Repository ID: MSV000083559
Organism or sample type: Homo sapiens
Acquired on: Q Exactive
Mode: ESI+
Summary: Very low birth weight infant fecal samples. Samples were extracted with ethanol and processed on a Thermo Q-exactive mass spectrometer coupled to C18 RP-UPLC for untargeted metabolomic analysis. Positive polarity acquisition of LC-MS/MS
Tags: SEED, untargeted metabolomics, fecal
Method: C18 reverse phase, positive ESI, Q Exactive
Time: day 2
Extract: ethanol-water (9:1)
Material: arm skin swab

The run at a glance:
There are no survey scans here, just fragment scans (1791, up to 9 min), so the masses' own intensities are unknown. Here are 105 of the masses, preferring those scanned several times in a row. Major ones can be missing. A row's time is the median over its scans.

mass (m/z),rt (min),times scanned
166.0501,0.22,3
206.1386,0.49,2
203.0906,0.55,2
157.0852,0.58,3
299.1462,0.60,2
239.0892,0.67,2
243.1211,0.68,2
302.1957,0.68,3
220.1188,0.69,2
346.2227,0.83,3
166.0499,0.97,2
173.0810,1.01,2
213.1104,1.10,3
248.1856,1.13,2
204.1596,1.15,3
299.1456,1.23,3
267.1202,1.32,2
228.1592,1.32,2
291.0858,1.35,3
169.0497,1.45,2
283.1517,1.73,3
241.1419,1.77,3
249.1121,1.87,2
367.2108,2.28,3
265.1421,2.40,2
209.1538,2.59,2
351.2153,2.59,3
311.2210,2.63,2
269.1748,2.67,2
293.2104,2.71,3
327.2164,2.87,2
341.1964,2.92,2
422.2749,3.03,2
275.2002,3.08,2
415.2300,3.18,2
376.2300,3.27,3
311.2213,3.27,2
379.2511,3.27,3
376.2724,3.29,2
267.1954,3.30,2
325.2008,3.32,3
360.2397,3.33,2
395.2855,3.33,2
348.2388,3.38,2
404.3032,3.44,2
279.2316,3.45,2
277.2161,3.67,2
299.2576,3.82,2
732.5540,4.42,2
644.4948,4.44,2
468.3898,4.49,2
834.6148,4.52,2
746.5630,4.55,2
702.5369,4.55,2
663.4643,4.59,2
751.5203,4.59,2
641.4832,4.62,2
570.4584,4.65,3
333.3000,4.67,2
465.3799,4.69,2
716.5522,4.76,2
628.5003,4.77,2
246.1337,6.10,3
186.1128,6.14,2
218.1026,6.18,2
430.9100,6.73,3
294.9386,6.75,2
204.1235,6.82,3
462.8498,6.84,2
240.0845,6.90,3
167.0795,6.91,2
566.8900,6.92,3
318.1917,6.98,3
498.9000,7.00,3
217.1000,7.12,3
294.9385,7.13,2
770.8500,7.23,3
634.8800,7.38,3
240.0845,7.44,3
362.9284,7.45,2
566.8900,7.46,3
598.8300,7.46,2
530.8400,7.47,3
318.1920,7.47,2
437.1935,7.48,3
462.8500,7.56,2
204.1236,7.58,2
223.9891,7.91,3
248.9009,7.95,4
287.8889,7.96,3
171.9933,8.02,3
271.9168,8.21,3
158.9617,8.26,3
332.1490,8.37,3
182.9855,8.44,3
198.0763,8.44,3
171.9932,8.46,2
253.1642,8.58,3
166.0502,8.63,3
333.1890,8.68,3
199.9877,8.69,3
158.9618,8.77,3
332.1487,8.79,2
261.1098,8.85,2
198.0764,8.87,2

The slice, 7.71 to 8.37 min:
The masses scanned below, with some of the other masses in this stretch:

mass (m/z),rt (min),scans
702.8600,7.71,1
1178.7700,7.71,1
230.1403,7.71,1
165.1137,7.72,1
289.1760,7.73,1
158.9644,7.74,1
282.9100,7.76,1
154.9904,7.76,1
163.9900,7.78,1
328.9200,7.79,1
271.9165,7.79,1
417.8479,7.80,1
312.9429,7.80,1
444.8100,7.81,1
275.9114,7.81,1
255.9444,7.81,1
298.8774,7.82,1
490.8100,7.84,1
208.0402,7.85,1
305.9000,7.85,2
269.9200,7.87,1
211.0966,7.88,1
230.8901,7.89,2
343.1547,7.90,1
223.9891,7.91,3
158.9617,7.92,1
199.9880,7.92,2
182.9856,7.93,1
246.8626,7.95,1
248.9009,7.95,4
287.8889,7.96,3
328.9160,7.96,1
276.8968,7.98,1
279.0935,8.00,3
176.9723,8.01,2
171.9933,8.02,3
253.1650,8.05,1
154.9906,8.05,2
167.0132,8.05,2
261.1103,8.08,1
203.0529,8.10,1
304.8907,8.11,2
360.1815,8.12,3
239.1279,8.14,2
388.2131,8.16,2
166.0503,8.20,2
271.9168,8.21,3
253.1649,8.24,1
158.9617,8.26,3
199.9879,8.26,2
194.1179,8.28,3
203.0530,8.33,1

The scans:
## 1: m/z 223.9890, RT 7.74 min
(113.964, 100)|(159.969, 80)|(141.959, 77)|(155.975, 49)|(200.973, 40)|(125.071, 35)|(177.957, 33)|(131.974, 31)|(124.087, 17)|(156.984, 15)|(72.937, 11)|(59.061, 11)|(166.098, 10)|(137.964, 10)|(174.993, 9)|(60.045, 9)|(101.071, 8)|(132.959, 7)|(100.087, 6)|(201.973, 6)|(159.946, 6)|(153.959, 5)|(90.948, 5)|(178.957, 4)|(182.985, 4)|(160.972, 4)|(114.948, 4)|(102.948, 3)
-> Reads as inorganic or metal-containing ion.

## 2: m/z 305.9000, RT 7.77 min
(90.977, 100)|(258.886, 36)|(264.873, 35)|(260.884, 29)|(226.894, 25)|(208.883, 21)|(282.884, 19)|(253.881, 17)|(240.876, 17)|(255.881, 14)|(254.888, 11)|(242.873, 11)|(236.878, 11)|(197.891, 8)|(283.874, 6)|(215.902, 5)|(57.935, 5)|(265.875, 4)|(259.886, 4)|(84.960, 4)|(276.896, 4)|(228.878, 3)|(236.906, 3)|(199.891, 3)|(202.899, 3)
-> Reads as inorganic or metal-containing ion.

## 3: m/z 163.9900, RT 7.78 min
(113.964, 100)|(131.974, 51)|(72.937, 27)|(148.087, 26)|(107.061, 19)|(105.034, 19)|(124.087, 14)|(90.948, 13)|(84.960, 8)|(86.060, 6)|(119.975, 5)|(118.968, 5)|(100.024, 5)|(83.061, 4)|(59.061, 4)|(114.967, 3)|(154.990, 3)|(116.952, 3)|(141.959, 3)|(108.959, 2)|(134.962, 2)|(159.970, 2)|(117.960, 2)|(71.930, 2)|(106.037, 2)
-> Reads as inorganic or metal-containing ion.

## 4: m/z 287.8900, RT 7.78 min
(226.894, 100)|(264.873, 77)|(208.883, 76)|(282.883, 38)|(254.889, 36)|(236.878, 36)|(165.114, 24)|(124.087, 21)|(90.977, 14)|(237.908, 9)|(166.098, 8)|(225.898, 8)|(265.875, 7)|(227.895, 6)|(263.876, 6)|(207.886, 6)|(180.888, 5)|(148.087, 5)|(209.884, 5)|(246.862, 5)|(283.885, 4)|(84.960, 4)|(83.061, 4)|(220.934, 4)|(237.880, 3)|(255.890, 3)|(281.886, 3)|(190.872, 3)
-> Reads as inorganic or metal-containing ion.

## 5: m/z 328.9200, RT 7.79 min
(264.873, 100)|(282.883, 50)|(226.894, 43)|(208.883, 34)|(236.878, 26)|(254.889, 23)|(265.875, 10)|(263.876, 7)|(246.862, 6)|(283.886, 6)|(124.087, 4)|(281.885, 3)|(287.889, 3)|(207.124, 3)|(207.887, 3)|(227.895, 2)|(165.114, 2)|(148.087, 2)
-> Reads as inorganic or metal-containing ion.

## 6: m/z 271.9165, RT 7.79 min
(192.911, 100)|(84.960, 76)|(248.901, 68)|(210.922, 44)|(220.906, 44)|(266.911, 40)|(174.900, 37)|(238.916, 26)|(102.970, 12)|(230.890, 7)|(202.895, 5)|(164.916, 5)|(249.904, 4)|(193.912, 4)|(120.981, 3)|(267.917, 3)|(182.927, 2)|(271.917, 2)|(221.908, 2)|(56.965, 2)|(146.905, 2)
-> Reads as inorganic or metal-containing ion.

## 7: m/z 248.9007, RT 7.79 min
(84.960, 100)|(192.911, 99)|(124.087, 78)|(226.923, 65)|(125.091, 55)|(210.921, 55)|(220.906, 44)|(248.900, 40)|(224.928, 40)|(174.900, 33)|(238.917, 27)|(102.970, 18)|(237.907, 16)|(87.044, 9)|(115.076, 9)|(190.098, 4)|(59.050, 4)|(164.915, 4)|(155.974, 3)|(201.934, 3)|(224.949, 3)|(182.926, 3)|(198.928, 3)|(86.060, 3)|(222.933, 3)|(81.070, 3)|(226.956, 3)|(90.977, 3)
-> Reads as inorganic or metal-containing ion.

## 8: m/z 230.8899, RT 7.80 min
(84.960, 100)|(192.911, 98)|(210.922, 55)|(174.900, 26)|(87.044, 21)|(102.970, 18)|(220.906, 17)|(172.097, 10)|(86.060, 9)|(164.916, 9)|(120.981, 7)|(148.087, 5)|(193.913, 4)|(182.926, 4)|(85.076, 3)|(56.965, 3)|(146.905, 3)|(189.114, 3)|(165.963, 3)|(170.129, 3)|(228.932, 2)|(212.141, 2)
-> Reads as inorganic or metal-containing ion.

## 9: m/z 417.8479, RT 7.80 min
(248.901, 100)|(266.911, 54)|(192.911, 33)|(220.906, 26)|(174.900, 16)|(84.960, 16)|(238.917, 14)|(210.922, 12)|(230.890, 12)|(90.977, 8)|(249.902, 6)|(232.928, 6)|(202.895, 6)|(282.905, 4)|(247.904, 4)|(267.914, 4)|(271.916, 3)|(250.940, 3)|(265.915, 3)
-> Reads as inorganic or metal-containing ion.

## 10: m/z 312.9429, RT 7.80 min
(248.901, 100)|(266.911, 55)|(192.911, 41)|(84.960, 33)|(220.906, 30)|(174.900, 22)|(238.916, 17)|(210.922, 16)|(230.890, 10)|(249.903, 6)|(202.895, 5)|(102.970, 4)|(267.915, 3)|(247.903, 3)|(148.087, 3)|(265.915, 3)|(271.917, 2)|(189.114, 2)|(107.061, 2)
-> Reads as inorganic or metal-containing ion.

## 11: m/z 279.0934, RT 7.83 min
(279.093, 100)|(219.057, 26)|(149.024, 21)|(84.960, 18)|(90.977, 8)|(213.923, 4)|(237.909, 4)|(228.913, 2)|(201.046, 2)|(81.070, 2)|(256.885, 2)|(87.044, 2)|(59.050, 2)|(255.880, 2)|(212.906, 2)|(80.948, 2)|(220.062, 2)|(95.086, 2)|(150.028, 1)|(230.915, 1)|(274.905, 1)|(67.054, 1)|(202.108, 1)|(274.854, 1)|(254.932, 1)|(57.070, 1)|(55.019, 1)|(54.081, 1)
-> Composition C18H16OP+; not identified further. This scan alone may not settle the call.

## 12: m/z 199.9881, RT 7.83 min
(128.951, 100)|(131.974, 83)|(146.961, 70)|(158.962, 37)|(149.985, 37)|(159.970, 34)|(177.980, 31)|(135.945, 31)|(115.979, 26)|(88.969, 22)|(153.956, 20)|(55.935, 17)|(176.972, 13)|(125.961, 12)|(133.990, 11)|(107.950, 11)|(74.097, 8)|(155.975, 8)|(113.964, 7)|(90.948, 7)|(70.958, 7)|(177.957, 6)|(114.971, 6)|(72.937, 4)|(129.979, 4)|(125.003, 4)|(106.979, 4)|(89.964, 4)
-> Reads as inorganic or metal-containing ion.

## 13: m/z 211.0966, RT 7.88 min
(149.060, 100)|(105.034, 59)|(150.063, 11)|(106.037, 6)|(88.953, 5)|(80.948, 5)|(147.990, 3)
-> [M+H]+ of C11H14O4; a weak lead is 2-(2-Hydroxyethoxy)ethyl benzoate, O=C(OCCOCCO)c1ccccc1 or something close to it. Class: Benzene and substituted derivatives.
Structure candidates for C11H14O4 [M+H]+, most likely first: 2-(2-Hydroxyethoxy)ethyl benzoate, O=C(OCCOCCO)c1ccccc1 45%; other 55%

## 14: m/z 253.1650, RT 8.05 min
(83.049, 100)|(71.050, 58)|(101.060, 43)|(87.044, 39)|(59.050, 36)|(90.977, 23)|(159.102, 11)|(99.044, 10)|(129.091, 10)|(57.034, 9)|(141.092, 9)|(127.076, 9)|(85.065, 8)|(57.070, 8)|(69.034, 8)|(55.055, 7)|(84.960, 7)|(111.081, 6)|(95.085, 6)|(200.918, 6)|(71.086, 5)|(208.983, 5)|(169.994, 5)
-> C11H25O6+; most likely C11H24O6 as [M+H]+. No structure assigned.
Structure candidates for C11H24O6 [M+H]+, most likely first: CC(O)COCC(CO)(CO)COCC(C)O (in silico) 15%; other 85%

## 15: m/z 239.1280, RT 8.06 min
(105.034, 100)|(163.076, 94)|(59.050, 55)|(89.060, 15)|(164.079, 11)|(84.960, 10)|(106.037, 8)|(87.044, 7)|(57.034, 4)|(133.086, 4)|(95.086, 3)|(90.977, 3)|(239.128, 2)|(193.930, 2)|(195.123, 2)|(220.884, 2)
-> C13H19O4+; most likely C13H18O4 as [M+H]+. No structure assigned.
Structure candidates for C13H18O4 [M+H]+, most likely first: 2-[2-(2-methoxyethoxy)ethoxy]-1-phenylethanone, COCCOCCOCC(=O)c1ccccc1 14%; 1-(2-hydroxypropoxy)propan-2-yl benzoate, CC(O)COCC(C)OC(=O)c1ccccc1 9%; other 77%

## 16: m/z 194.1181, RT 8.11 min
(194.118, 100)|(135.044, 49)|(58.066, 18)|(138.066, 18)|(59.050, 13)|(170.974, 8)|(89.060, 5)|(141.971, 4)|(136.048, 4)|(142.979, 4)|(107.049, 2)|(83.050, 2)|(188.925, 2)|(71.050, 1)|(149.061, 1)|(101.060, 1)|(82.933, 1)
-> C11H16NO2+; most likely C11H15NO2 as [M+H]+. No structure assigned.
Structure candidates for C11H15NO2 [M+H]+, most likely first: Butyl 4-aminobenzoate, CCCCOC(=O)c1ccc(N)cc1 26%; 1,3-Benzodioxolylbutanamine, CCC(N)Cc1ccc2c(c1)OCO2 4%; CNC(C)Cc1cccc(C(=O)O)c1 (in silico) 4%; other 66%

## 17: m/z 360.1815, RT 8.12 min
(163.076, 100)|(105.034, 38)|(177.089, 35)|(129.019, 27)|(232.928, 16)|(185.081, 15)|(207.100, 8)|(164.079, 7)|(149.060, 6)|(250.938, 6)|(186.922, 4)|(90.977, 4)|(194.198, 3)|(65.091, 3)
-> C20H26NO5+; most likely C20H22O5 as [M+NH4]+. No structure assigned. Class: Benzene and substituted derivatives.

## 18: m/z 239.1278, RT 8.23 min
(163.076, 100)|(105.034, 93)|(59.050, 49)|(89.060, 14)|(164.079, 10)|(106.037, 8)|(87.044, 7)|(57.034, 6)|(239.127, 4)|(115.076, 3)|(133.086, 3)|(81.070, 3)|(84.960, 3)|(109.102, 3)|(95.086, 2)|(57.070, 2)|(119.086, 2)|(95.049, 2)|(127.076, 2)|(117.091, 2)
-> C13H19O4+; most likely C13H18O4 as [M+H]+. No structure assigned.
Structure candidates for C13H18O4 [M+H]+, most likely first: 2-[2-(2-methoxyethoxy)ethoxy]-1-phenylethanone, COCCOCCOCC(=O)c1ccccc1 14%; 1-(2-hydroxypropoxy)propan-2-yl benzoate, CC(O)COCC(C)OC(=O)c1ccccc1 9%; other 77%

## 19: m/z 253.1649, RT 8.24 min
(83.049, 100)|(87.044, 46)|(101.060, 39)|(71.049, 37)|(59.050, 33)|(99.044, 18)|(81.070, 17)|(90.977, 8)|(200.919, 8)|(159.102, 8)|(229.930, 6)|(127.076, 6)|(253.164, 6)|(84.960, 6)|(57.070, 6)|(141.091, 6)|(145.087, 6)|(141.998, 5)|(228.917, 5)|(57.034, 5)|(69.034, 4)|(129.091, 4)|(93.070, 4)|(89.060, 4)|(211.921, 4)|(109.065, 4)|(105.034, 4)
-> C11H25O6+; most likely C11H24O6 as [M+H]+. No structure assigned.
Structure candidates for C11H24O6 [M+H]+, most likely first: CC(O)COCC(CO)(CO)COCC(C)O (in silico) 15%; other 85%

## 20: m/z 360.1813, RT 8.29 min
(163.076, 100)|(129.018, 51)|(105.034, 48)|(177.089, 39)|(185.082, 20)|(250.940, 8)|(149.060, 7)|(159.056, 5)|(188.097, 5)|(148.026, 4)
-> C20H26NO5+; most likely C20H22O5 as [M+NH4]+. No structure assigned. Class: Benzene and substituted derivatives.

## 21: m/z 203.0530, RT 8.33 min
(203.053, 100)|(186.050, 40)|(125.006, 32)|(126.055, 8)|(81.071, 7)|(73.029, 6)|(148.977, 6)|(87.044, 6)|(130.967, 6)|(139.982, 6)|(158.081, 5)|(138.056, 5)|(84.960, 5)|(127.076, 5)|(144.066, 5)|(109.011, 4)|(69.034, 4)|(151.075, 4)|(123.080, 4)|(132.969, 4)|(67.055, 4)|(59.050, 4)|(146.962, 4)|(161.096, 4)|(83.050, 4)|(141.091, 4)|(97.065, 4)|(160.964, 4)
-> [M+H]+ of C12H10OS: Diphenylsulfoxide, [O-][S+](c1ccccc1)c1ccccc1. Class: Benzene and substituted derivatives.
Structure candidates for C12H10OS [M+H]+, most likely first: Diphenylsulfoxide, [O-][S+](c1ccccc1)c1ccccc1 100%; other 0%

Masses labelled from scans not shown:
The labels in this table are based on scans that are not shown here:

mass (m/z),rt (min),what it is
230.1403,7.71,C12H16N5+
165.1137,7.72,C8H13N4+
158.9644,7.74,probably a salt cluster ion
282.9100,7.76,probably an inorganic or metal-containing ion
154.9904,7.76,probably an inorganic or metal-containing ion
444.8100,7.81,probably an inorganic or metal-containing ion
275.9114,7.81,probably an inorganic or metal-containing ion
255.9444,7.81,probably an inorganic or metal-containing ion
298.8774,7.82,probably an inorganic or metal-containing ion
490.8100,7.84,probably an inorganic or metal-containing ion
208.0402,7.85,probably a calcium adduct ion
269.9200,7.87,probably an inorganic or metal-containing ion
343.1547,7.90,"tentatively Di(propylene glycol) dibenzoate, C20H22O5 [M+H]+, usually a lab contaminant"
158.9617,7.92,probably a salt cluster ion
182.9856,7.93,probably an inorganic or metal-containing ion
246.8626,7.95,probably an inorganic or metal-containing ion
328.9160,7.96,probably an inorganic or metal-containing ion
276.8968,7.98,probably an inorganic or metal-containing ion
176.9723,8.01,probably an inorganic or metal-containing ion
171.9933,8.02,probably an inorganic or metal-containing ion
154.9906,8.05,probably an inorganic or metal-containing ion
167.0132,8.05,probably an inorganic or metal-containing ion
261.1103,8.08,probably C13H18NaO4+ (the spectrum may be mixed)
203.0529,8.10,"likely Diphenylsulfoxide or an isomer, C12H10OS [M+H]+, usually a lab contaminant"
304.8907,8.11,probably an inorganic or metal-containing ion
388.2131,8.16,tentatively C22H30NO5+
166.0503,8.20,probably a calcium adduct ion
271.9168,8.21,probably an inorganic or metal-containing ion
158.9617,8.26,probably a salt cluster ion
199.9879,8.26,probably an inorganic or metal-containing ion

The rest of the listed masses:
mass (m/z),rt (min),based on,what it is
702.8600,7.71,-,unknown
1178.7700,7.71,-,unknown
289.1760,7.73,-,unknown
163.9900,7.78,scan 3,probably an inorganic or metal-containing ion
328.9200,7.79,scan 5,probably an inorganic or metal-containing ion
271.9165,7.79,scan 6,probably an inorganic or metal-containing ion
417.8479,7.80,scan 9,probably an inorganic or metal-containing ion
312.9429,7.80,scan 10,probably an inorganic or metal-containing ion
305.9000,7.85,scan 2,probably an inorganic or metal-containing ion
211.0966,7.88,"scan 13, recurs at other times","tentatively 2-(2-Hydroxyethoxy)ethyl benzoate or an isomer, C11H14O4 [M+H]+, usually a lab contaminant (perhaps background, or a peak's tail)"
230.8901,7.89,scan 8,probably an inorganic or metal-containing ion
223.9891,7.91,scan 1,probably an inorganic or metal-containing ion
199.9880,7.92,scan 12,probably an inorganic or metal-containing ion
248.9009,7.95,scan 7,probably an inorganic or metal-containing ion
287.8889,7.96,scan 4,probably an inorganic or metal-containing ion
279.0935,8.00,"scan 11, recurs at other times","probably C18H16OP+ (perhaps background, or a peak's tail)"
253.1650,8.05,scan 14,probably C11H24O6 [M+H]+
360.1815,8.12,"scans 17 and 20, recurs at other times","probably C20H22O5 [M+NH4]+ (perhaps background, or a peak's tail)"
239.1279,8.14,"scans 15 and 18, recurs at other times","probably C13H18O4 [M+H]+ (perhaps background, or a peak's tail)"
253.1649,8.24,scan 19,probably C11H24O6 [M+H]+
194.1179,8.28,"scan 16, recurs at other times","probably C11H15NO2 [M+H]+ (perhaps background, or a peak's tail)"
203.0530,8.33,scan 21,"Diphenylsulfoxide, C12H10OS [M+H]+, usually a lab contaminant"